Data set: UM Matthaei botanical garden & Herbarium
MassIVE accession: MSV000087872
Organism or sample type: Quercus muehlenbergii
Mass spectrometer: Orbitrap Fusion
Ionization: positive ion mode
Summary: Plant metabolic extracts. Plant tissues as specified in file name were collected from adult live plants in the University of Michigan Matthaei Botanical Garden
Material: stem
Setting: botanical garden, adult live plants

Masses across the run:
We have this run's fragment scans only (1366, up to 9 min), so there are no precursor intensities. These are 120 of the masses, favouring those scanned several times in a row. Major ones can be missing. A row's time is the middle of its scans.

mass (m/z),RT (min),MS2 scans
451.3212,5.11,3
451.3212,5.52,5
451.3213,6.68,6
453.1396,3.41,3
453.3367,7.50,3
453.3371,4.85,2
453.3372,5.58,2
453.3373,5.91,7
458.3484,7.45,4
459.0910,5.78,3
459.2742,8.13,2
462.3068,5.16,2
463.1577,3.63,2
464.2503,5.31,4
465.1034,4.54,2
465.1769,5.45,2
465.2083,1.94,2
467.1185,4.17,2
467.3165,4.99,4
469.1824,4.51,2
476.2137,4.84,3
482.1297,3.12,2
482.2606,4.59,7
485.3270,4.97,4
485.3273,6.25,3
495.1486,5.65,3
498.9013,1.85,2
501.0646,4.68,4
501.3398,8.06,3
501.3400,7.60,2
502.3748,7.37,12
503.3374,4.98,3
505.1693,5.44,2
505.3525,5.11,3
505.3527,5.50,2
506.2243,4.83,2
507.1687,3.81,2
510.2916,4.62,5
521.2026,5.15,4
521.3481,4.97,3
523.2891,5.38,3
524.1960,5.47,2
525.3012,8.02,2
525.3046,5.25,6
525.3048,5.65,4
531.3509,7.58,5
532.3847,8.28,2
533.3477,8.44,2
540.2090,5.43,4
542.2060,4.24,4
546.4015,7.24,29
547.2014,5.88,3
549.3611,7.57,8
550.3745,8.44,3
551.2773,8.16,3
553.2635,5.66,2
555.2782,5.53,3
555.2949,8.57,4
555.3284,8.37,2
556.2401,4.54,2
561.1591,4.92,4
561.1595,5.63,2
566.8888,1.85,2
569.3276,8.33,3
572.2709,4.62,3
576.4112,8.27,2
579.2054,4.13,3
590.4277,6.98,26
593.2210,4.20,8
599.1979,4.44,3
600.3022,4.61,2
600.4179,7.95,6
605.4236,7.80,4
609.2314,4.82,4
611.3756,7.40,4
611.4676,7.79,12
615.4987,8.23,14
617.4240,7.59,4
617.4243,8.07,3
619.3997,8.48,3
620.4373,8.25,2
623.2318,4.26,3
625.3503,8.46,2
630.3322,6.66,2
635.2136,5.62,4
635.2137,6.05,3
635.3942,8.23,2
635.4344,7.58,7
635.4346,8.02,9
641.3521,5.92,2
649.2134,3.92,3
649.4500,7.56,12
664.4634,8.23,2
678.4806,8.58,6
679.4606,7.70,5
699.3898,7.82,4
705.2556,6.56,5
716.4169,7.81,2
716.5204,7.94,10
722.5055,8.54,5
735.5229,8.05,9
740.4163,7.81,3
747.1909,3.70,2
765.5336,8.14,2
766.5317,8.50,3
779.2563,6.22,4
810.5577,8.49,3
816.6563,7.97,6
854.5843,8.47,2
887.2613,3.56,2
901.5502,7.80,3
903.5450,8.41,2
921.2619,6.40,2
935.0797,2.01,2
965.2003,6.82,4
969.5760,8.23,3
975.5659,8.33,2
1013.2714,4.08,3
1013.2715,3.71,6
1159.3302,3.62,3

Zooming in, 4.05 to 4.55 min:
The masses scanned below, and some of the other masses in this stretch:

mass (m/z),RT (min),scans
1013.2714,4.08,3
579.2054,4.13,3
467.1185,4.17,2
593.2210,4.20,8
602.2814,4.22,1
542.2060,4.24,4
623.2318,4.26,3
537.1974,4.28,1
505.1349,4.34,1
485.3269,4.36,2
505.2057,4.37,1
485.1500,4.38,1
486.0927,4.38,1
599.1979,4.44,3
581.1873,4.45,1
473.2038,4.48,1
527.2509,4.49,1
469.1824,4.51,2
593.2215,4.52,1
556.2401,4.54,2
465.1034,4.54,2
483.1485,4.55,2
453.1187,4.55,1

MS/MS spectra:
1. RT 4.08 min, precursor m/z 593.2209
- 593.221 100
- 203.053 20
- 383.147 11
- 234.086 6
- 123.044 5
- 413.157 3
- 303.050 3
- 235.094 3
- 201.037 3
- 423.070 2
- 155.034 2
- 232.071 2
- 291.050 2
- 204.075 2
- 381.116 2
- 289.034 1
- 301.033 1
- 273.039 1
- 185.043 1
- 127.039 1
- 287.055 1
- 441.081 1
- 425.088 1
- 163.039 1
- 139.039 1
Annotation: Ion C27H38NaO13+, likely [M+Na]+ of C27H38O13; structure open.
Structure candidates for C27H38O13 [M+Na]+, most likely first:
- COc1cc(CCCO)ccc1OC(CO)C(OC1OC(CO)C(O)C(O)C1O)c1cc(OC)c(O)c(OC)c1 (in silico), p=0.06
- Rourinoside, COc1cc(C(OC2OC(CO)C(O)C(O)C2O)C(CO)Oc2c(OC)cc(CCCO)cc2OC)ccc1O, p=0.05
- none of these, p=0.89

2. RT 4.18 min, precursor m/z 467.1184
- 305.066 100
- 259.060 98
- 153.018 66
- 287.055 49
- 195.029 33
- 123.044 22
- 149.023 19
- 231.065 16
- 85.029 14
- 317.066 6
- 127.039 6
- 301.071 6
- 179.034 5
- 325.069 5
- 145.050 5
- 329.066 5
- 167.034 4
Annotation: C21H22O12, [M+H]+: Taxifolin 7-glucoside or an isomer (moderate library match). O=C1c2c(O)cc(OC3OC(CO)C(O)C(O)C3O)cc2OC(c2ccc(O)c(O)c2)C1O Ambiguous: Taxifolin-3-glucoside (O=C1c2c(O)cc(O)cc2OC(c2ccc(O)c(O)c2)C1OC1OC(CO)C(O)C(O)C1O) fits too.

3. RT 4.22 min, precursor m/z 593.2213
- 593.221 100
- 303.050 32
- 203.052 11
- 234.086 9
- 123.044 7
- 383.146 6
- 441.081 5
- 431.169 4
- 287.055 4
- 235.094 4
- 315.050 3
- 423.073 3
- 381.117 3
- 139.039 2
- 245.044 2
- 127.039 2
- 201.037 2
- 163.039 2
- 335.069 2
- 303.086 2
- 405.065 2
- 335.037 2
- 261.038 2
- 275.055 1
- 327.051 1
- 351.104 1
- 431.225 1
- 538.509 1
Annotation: Ion C27H38NaO13+, likely [M+Na]+ of C27H38O13; structure open.

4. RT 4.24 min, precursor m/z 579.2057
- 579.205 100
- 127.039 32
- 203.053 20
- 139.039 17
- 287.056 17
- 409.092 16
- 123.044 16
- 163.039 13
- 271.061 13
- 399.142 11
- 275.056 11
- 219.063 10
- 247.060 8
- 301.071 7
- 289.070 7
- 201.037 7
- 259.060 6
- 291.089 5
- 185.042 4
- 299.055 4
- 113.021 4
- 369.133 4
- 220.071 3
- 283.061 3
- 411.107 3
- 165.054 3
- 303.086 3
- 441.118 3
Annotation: Mass differences fit C6H12O6 to 399.142. Ion formula probably C26H36NaO13+.

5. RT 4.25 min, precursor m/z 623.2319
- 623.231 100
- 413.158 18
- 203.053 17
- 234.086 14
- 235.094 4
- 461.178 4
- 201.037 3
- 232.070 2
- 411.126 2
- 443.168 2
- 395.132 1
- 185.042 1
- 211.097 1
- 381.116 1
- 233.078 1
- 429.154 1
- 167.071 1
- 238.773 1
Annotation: Ion C28H40NaO14+, likely [M+Na]+ of C28H40O14; structure open. Class: Lignan glycosides.
Structure candidates for C28H40O14 [M+Na]+, most likely first:
- COc1cc(C(OC2OC(CO)C(O)C(O)C2O)C(CO)Oc2c(OC)cc(CCCO)cc2OC)cc(OC)c1O (in silico), p=0.19
- none of these, p=0.81

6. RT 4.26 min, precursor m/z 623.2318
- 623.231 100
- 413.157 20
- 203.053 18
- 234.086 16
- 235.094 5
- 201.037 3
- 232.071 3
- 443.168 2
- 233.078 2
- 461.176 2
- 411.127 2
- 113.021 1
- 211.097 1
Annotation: Ion C28H40NaO14+, likely [M+Na]+ of C28H40O14; structure open. Class: Lignan glycosides.
Structure candidates for C28H40O14 [M+Na]+, most likely first:
- COc1cc(C(OC2OC(CO)C(O)C(O)C2O)C(CO)Oc2c(OC)cc(CCCO)cc2OC)cc(OC)c1O (in silico), p=0.19
- none of these, p=0.81

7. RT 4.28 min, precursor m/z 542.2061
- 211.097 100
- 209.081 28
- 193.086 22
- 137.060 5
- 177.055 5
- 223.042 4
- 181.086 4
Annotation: Ion formula probably C25H36NO10S+.

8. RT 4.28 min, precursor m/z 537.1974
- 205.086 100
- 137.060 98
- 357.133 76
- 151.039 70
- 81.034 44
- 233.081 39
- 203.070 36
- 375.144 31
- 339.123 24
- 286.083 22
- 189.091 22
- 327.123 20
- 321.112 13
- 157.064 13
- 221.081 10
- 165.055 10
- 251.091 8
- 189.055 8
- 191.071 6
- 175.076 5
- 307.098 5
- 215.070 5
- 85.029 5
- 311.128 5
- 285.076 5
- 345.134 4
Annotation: Ion C26H33O12+, likely [M+H]+ of C26H32O12; structure open. Class: Lignan glycosides.
Structure candidates for C26H32O12 [M+H]+, most likely first:
- 1-Hydroxypinoresinol 1-O-glucoside, COc1cc(C2OCC3(OC4OC(CO)C(O)C(O)C4O)C(c4ccc(O)c(OC)c4)OCC23)ccc1O, p=0.22
- COc1cc(C2OCC(C(=O)c3ccc(OC4OC(CO)C(O)C(O)C4O)c(OC)c3)C2CO)ccc1O, p=0.07
- none of these, p=0.71

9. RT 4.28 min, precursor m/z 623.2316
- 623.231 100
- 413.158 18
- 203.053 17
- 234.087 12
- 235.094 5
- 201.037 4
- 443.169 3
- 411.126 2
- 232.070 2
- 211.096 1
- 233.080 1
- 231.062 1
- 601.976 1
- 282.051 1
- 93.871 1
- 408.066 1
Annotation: Ion C28H40NaO14+, likely [M+Na]+ of C28H40O14; structure open. Class: Lignan glycosides.
Structure candidates for C28H40O14 [M+Na]+, most likely first:
- COc1cc(C(OC2OC(CO)C(O)C(O)C2O)C(CO)Oc2c(OC)cc(CCCO)cc2OC)cc(OC)c1O (in silico), p=0.19
- none of these, p=0.81

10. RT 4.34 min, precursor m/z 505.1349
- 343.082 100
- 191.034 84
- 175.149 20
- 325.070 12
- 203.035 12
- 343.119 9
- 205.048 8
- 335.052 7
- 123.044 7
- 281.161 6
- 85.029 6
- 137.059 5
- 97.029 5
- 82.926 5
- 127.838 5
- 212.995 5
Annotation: Mass differences fit C6H10O5 to 343.082, C6H12O6 to 325.070. Ion C24H25O12+, likely [M+H]+ of C24H24O12; structure open.

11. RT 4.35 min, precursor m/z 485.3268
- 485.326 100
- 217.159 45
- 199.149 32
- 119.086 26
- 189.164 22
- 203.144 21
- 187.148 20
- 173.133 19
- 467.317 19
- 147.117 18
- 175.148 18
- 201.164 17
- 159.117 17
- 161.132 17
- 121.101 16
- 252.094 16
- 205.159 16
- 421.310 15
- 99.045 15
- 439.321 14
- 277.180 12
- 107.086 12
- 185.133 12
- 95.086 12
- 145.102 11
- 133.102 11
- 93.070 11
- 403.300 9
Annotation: Ion formula C30H45O5+; adduct and structure open. Class: Prenol lipids.

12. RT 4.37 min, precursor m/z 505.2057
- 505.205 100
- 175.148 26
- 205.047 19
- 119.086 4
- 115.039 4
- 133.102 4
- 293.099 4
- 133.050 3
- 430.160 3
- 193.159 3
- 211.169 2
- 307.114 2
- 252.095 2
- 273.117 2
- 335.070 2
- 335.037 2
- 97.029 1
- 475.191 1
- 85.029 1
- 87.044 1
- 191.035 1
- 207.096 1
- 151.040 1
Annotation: Ion C24H34NaO10+, likely [M+Na]+ of C24H34O10; structure open.
Structure candidates for C24H34O10 [M+Na]+, most likely first:
- COc1cc(C(O)C(CO)Oc2c(OC)cc(CCCO)cc2OC)ccc1OC(CO)CO, p=0.07
- COc1cc(CCCO)cc(OC(CO)C(O)c2cc(OC)c(OC(CO)CO)c(OC)c2)c1, p=0.03
- none of these, p=0.90

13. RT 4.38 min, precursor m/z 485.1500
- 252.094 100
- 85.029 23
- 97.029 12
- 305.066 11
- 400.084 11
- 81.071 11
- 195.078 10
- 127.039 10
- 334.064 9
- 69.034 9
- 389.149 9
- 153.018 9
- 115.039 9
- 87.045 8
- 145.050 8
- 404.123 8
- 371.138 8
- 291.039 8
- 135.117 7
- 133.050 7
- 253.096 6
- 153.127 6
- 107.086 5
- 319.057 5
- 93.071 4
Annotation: Low-mass fragments fit 127.039 C6H7O3+, 97.029 C5H5O2+, 85.029 C4H5O2+, 81.071 C6H9+, 69.034 C4H5O+. Ranked ion formulas (unconfirmed): C23H25N4O6S+ 0.08. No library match.

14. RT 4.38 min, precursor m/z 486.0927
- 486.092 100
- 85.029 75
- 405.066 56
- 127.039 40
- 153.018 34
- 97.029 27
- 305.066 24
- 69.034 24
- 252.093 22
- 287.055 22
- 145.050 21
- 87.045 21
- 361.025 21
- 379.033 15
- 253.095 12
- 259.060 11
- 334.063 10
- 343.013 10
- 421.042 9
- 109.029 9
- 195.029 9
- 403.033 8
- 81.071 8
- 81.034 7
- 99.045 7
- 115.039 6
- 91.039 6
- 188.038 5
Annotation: Low-mass fragments fit 127.039 C6H7O3+, 97.029 C5H5O2+, 87.045 C4H7O2+, 85.029 C4H5O2+, 69.034 C4H5O+. No confident formula. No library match.

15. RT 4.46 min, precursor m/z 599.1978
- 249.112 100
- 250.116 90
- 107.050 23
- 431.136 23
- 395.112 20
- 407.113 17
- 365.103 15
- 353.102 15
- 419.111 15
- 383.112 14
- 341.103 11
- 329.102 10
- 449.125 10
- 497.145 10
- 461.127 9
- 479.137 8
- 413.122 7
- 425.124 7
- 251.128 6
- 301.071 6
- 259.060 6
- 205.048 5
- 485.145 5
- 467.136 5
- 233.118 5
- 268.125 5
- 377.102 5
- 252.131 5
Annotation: [M+H]+ of C27H34O15; probably Phloretin + C-Hex, C-Hex, O=C(CCc1ccc(O)cc1)c1c(O)c(C2OC(CO)C(O)C(O)C2O)c(O)c(C2OC(CO)C(O)C(O)C2O)c1O or a near isomer. Class: Linear 1,3-diarylpropanoids.
Structure candidates for C27H34O15 [M+H]+, most likely first:
- Phloretin + C-Hex, C-Hex, O=C(CCc1ccc(O)cc1)c1c(O)c(C2OC(CO)C(O)C(O)C2O)c(O)c(C2OC(CO)C(O)C(O)C2O)c1O, p=0.41
- none of these, p=0.59

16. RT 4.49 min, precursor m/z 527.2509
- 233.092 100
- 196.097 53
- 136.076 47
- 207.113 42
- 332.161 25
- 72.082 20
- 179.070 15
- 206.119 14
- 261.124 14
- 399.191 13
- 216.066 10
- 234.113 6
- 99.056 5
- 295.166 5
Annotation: Low-mass fragments fit 136.076 C8H10NO+, 99.056 C4H7N2O+, 72.082 C4H10N+. Often a marker: 136.076 (tyrosine immonium); isomers are possible. No confident formula. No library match.

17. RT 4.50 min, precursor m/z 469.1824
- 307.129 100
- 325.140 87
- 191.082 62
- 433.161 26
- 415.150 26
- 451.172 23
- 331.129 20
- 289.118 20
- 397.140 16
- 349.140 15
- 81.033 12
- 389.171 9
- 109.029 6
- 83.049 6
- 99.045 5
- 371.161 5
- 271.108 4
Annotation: Mass differences fit H2O to 451.172, 2 H2O to 433.161, 3 H2O to 415.150, C6H10O5 to 307.129. Ion formula probably C21H29N2O10+.

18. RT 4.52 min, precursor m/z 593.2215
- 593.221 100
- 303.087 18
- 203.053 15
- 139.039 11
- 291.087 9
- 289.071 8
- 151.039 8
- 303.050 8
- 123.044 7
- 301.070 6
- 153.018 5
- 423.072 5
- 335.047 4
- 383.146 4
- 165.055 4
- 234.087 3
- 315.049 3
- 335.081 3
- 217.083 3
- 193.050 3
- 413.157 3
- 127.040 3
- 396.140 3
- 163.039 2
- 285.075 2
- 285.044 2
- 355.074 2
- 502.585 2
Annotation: Mass differences fit C6H12O6 to 413.157. Tentatively Rourinoside, COc1cc(C(OC2OC(CO)C(O)C(O)C2O)C(CO)Oc2c(OC)cc(CCCO)cc2OC)ccc1O or a related isomer (C27H38O13, [M+Na]+). This scan alone may not settle the call.
Structure candidates for C27H38O13 [M+Na]+, most likely first:
- Rourinoside, COc1cc(C(OC2OC(CO)C(O)C(O)C2O)C(CO)Oc2c(OC)cc(CCCO)cc2OC)ccc1O, p=0.34
- none of these, p=0.66

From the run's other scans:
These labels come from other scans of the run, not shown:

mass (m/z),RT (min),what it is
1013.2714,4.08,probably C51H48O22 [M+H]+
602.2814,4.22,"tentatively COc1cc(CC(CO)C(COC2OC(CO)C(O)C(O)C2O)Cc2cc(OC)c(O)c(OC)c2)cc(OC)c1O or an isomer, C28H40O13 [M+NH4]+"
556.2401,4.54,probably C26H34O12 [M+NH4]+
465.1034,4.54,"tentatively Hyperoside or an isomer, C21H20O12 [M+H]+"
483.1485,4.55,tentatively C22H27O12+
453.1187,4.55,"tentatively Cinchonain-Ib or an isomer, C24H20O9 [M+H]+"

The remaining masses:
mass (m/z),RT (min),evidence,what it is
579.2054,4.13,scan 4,tentatively C26H36NaO13+
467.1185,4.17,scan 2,"tentatively Taxifolin 7-glucoside or an isomer, C21H22O12 [M+H]+"
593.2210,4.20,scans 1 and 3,probably C27H38O13 [M+Na]+
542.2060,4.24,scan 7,tentatively C25H36NO10S+
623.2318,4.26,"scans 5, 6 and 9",probably C28H40O14 [M+Na]+
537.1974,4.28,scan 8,probably C26H32O12 [M+H]+
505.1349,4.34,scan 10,probably C24H24O12 [M+H]+
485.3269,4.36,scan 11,C30H45O5+
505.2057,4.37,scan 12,probably C24H34O10 [M+Na]+
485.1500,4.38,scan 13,no label
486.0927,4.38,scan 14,no label
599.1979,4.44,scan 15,"likely Phloretin + C-Hex, C-Hex or an isomer, C27H34O15 [M+H]+"
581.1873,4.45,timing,"probably [M+H-H2O]+ of the molecule that gives 599.1979 (likely Phloretin + C-Hex, C-Hex or an isomer)"
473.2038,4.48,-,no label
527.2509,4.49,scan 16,no label
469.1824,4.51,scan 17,tentatively C21H29N2O10+
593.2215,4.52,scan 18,"tentatively Rourinoside or an isomer, C27H38O13 [M+Na]+"

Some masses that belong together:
- At 4.44 min, 2 masses probably come from one molecule, likely Phloretin + C-Hex, C-Hex or an isomer (C27H34O15): 599.1979 [M+H]+ and 581.1873 [M+H-H2O]+.